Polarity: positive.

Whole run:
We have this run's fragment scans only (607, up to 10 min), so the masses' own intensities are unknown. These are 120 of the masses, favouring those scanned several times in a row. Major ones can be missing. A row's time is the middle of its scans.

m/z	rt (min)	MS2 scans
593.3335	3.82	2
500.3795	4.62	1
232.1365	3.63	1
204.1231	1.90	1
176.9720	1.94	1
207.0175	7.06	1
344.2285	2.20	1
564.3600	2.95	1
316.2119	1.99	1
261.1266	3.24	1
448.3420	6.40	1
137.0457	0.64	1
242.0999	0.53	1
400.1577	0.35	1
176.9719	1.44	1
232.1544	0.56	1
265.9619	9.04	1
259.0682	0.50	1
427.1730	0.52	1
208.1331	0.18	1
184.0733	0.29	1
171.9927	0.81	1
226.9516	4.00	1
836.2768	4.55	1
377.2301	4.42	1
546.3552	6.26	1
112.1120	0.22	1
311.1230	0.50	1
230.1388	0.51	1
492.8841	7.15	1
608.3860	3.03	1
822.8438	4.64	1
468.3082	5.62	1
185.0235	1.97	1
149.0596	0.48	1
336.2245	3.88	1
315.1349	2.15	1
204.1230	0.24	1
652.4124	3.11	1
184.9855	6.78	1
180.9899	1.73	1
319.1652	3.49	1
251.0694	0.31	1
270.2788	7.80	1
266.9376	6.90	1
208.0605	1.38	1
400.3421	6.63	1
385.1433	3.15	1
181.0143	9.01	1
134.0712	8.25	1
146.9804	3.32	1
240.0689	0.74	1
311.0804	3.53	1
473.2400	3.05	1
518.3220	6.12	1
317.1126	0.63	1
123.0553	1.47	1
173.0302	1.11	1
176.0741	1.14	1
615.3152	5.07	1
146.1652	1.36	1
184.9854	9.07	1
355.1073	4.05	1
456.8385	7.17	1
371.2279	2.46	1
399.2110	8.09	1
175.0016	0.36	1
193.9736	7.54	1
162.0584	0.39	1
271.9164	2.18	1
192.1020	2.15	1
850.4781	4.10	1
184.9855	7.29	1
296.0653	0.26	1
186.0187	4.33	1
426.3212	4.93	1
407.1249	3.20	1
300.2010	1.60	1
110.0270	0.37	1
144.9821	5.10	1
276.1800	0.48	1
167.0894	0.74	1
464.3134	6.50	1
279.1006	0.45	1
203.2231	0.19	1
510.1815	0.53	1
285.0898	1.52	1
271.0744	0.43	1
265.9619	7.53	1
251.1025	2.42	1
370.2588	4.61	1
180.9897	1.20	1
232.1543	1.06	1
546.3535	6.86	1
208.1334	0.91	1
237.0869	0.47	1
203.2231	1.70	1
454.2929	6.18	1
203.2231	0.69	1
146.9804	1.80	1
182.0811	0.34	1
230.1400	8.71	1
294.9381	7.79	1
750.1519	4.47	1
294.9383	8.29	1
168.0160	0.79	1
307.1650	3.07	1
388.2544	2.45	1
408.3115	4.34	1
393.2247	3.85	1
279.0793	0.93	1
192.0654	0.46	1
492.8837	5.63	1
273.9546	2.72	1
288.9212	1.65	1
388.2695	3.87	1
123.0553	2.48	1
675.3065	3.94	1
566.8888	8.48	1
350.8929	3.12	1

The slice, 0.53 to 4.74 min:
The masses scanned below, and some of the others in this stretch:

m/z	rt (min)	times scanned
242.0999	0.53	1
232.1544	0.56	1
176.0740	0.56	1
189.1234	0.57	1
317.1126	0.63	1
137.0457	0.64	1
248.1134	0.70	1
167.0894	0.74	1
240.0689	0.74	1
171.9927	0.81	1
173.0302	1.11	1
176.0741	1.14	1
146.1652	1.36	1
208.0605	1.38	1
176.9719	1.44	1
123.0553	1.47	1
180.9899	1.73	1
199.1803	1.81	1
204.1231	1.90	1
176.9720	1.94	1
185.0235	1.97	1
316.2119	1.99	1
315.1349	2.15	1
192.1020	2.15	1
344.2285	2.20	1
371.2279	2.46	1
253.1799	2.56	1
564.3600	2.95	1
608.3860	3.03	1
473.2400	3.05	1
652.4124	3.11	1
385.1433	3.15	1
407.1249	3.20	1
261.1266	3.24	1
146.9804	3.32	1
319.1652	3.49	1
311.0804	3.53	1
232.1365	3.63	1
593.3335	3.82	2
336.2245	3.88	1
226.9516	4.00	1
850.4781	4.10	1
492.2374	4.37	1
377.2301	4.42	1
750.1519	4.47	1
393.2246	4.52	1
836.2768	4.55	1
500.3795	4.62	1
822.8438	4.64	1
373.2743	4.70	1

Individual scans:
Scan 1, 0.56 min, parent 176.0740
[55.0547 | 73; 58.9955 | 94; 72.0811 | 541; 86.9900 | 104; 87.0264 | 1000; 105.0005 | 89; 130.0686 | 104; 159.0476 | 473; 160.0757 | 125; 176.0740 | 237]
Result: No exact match. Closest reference: S-allyl-L-cysteine, C=CCSCC(N)C(=O)O ([M+H]+ 162.0583), shifted by +14.0157 (+CH2). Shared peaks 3, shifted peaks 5. Likely C7H13NO2S, observed as [M+H]+. The link is tentative.
Annotated peaks:
- 176.0740: C7H14NO2S+ (precursor)
- 159.0476: C7H11O2S+ loss of NH3
- 130.0686: C6H12NS+ loss of CH2O2
- 87.0264: C4H7S+ loss of C3H7NO2
- 86.9900: C3H3OS+ loss of C4H11NO
- 58.9955: C2H3S+
- 55.0547: C4H7+

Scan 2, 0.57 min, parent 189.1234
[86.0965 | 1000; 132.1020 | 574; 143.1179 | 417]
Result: Composition C8H17N2O3+; not identified further. Class: Carboxylic acids and derivatives.
Annotated peaks:
- 143.1179: C7H15N2O+ loss of CH2O2
- 132.1020: C6H14NO2+ loss of C2H3NO
- 86.0965: C5H12N+

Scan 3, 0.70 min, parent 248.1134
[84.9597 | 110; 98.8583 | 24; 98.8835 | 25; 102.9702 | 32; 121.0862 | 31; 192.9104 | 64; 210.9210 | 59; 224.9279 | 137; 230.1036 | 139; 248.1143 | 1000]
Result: Precursor loses H2O to 230.1036. No formula scored well. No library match.

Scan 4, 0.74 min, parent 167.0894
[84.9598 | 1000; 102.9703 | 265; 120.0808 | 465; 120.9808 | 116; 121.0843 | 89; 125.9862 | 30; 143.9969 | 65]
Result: Best ion formula, uncertain: C9H12NO2+. What was isolated is the M+1 isotope of that ion.

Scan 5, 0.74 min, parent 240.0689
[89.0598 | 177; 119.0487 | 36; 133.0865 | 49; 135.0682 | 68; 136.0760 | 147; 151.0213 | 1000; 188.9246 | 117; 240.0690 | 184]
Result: Ion C11H14NO3S+, likely [M+H]+ of C11H13NO3S; structure open. Class: Carboxylic acids and derivatives.
Ranked candidates for C11H13NO3S [M+H]+:
- O=C(O)C1CSC(Cc2ccc(O)cc2)N1 (in silico) (0.17)
- other (0.83)
Annotated peaks:
- 240.0690: C11H14NO3S+ (precursor)
- 151.0213: C8H7OS+ loss of C3H7NO2
- 136.0760: C8H10NO+

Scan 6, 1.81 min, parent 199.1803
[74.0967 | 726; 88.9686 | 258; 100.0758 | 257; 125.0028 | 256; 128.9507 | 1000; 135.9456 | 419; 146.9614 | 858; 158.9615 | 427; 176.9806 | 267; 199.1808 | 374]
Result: Ion C11H23N2O+, likely [M+H]+ of C11H22N2O; structure open. Some main peaks are unassigned, so the spectrum may be mixed.

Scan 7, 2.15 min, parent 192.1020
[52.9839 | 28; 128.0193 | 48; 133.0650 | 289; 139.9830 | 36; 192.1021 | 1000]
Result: Composition C11H14NO2+; not identified further.
Annotated peaks:
- 192.1021: C11H14NO2+ (precursor)
- 133.0650: C9H9O+ loss of C2H5NO

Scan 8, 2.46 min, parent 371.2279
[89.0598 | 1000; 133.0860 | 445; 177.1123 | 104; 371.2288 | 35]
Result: Best structure, with high confidence: Octaethylene glycol, OCCOCCOCCOCCOCCOCCOCCOCCO (C16H34O9, [M+H]+). Class: Organooxygen compounds.
Ranked candidates for C16H34O9 [M+H]+:
- Octaethylene glycol, OCCOCCOCCOCCOCCOCCOCCOCCO (0.92)
- other (0.08)
Annotated peaks:
- 371.2288: C16H35O9+ (precursor)
- 177.1123: C8H17O4+ (piece *CCOCCOCCOCCO)
- 133.0860: C6H13O3+ (piece *CCOCCOCCO)
- 89.0598: C4H9O2+ (piece *CCOCCO)

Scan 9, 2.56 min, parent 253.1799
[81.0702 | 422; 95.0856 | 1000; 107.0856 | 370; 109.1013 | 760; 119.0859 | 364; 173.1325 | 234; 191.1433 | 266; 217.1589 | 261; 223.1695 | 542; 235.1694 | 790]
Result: Ion C15H25O3+, likely [M+H]+ of C15H24O3; structure open.
Annotated peaks:
- 235.1694: C15H23O2+ loss of H2O
- 223.1695: C14H23O2+ loss of CH2O
- 217.1589: C15H21O+ loss of 2 H2O
- 191.1433: C13H19O+ loss of C2H6O2
- 173.1325: C13H17+
- 119.0859: C9H11+
- 109.1013: C8H13+
- 107.0856: C8H11+
- 95.0856: C7H11+
- 81.0702: C6H9+

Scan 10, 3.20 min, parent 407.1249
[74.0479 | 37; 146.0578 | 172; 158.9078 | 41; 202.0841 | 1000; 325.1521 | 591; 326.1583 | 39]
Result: Formula candidates: C17H24N2NaO6S+, score 0.31. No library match.

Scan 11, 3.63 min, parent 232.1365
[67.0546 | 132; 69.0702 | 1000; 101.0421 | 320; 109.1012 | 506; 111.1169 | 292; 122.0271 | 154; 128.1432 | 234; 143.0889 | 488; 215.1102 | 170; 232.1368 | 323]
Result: Ion C11H22NO2S+, likely [M+H]+ of C11H21NO2S; structure open. Class: Carboxylic acids and derivatives.
Ranked candidates for C11H21NO2S [M+H]+:
- 2-heptan-3-yl-1,3-thiazolidine-4-carboxylic acid, CCCCC(CC)C1NC(C(=O)O)CS1 (0.29)
- 2-heptyl-1,3-thiazolidine-4-carboxylic acid, CCCCCCCC1NC(C(=O)O)CS1 (0.18)
- CCCCCC(C)C1NC(C(=O)O)CS1 (in silico) (0.03)
- other (0.50)
Annotated peaks:
- 232.1368: C11H22NO2S+ (precursor)
- 215.1102: C11H19O2S+ loss of NH3
- 143.0889: C8H15S+ loss of C3H7NO2
- 128.1432: C8H18N+
- 122.0271: C3H8NO2S+
- 111.1169: C8H15+
- 109.1012: C8H13+
- 101.0421: C5H9S+
- 69.0702: C5H9+
- 67.0546: C5H7+

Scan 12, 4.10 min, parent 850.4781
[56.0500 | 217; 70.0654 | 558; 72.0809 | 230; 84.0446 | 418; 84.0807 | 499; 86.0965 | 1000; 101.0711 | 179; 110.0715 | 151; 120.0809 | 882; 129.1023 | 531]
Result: No formula scored well. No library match.

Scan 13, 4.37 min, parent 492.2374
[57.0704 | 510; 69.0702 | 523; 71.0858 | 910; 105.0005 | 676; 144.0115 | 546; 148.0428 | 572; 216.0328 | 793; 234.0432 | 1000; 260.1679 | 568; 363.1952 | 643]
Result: Ion C21H38N3O8S+, likely [M+H]+ of C21H37N3O8S; structure open. Class: Carboxylic acids and derivatives.
Ranked candidates for C21H37N3O8S [M+H]+:
- CCCCC(CC)COC(=O)CCSCC(NC(=O)CCC(N)C(=O)O)C(=O)NCC(=O)O (in silico) (0.13)
- CCCCCCCCOC(=O)CCSCC(NC(=O)CCC(N)C(=O)O)C(=O)NCC(=O)O (in silico) (0.04)
- other (0.83)
Annotated peaks:
- 363.1952: C16H31N2O5S+
- 260.1679: C13H26NO2S+
- 234.0432: C8H12NO5S+
- 216.0328: C8H10NO4S+
- 148.0428: C5H10NO2S+
- 144.0115: C5H6NO2S+
- 105.0005: C3H5O2S+
- 71.0858: C5H11+
- 69.0702: C5H9+
- 57.0704: C4H9+

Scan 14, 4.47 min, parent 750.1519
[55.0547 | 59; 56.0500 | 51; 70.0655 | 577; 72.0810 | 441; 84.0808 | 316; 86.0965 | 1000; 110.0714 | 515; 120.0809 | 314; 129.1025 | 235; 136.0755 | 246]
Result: No formula scored well. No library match.

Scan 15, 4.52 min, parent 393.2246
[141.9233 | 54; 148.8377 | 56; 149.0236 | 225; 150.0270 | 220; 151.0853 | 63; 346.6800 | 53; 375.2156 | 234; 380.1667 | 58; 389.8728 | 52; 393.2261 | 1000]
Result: Ion C20H34NaO6+, likely [M+Na]+ of C20H34O6; structure open.

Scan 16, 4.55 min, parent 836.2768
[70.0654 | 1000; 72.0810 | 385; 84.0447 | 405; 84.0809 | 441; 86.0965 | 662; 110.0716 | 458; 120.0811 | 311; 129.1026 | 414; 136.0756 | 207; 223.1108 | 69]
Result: No formula scored well. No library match.

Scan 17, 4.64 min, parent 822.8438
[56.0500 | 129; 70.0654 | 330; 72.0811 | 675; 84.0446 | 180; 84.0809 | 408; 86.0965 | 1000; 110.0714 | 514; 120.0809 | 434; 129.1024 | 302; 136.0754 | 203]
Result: No formula scored well. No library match.

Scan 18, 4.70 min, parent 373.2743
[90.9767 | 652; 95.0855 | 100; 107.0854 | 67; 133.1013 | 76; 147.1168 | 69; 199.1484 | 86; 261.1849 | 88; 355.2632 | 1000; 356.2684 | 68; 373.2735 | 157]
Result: Composition C24H37O3+; not identified further.
Annotated peaks:
- 373.2735: C24H37O3+ (precursor)
- 355.2632: C24H35O2+ loss of H2O
- 261.1849: C17H25O2+
- 199.1484: C15H19+
- 147.1168: C11H15+
- 133.1013: C10H13+
- 107.0854: C8H11+
- 95.0855: C7H11+

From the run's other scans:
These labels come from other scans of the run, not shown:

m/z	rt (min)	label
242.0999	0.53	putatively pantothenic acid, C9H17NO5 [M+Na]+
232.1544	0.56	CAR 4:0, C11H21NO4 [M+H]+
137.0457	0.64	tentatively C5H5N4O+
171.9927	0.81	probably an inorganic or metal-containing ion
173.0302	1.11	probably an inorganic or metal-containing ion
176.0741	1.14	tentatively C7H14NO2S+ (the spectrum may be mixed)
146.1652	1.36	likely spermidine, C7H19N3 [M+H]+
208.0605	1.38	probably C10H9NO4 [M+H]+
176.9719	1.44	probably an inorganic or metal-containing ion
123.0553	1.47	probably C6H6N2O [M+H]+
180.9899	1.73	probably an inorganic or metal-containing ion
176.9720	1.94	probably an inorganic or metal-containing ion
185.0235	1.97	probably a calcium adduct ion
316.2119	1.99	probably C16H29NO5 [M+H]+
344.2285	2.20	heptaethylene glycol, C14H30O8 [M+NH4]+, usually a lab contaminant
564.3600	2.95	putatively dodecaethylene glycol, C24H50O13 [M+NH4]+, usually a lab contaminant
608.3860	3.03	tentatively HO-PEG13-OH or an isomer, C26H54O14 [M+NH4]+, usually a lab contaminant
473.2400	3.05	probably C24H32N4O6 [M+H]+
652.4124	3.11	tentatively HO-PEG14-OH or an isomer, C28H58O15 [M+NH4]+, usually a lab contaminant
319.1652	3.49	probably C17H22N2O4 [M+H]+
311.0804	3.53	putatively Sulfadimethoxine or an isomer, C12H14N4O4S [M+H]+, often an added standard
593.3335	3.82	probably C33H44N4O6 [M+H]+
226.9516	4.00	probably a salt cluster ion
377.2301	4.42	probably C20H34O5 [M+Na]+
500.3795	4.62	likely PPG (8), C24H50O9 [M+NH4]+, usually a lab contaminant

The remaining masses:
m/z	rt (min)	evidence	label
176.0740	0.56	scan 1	probably C7H13NO2S [M+H]+
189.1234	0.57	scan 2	C8H17N2O3+
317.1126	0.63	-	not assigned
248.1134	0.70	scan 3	not assigned
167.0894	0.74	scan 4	perhaps an isotope peak of C9H12NO2+
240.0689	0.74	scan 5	probably C11H13NO3S [M+H]+
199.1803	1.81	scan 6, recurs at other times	probably C11H22N2O [M+H]+ (the spectrum may be mixed) (perhaps background, or a peak's tail)
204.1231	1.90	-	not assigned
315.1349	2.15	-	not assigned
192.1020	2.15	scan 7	C11H14NO2+
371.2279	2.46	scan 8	Octaethylene glycol, C16H34O9 [M+H]+, usually a lab contaminant
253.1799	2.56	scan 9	probably C15H24O3 [M+H]+
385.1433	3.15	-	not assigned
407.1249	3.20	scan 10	not assigned
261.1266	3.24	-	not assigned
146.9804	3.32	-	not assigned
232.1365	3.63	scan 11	probably C11H21NO2S [M+H]+
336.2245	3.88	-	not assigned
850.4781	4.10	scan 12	not assigned
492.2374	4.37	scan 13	probably C21H37N3O8S [M+H]+
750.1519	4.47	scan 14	not assigned
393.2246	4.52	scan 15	probably C20H34O6 [M+Na]+
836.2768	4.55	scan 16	not assigned
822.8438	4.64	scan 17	not assigned
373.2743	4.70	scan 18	C24H37O3+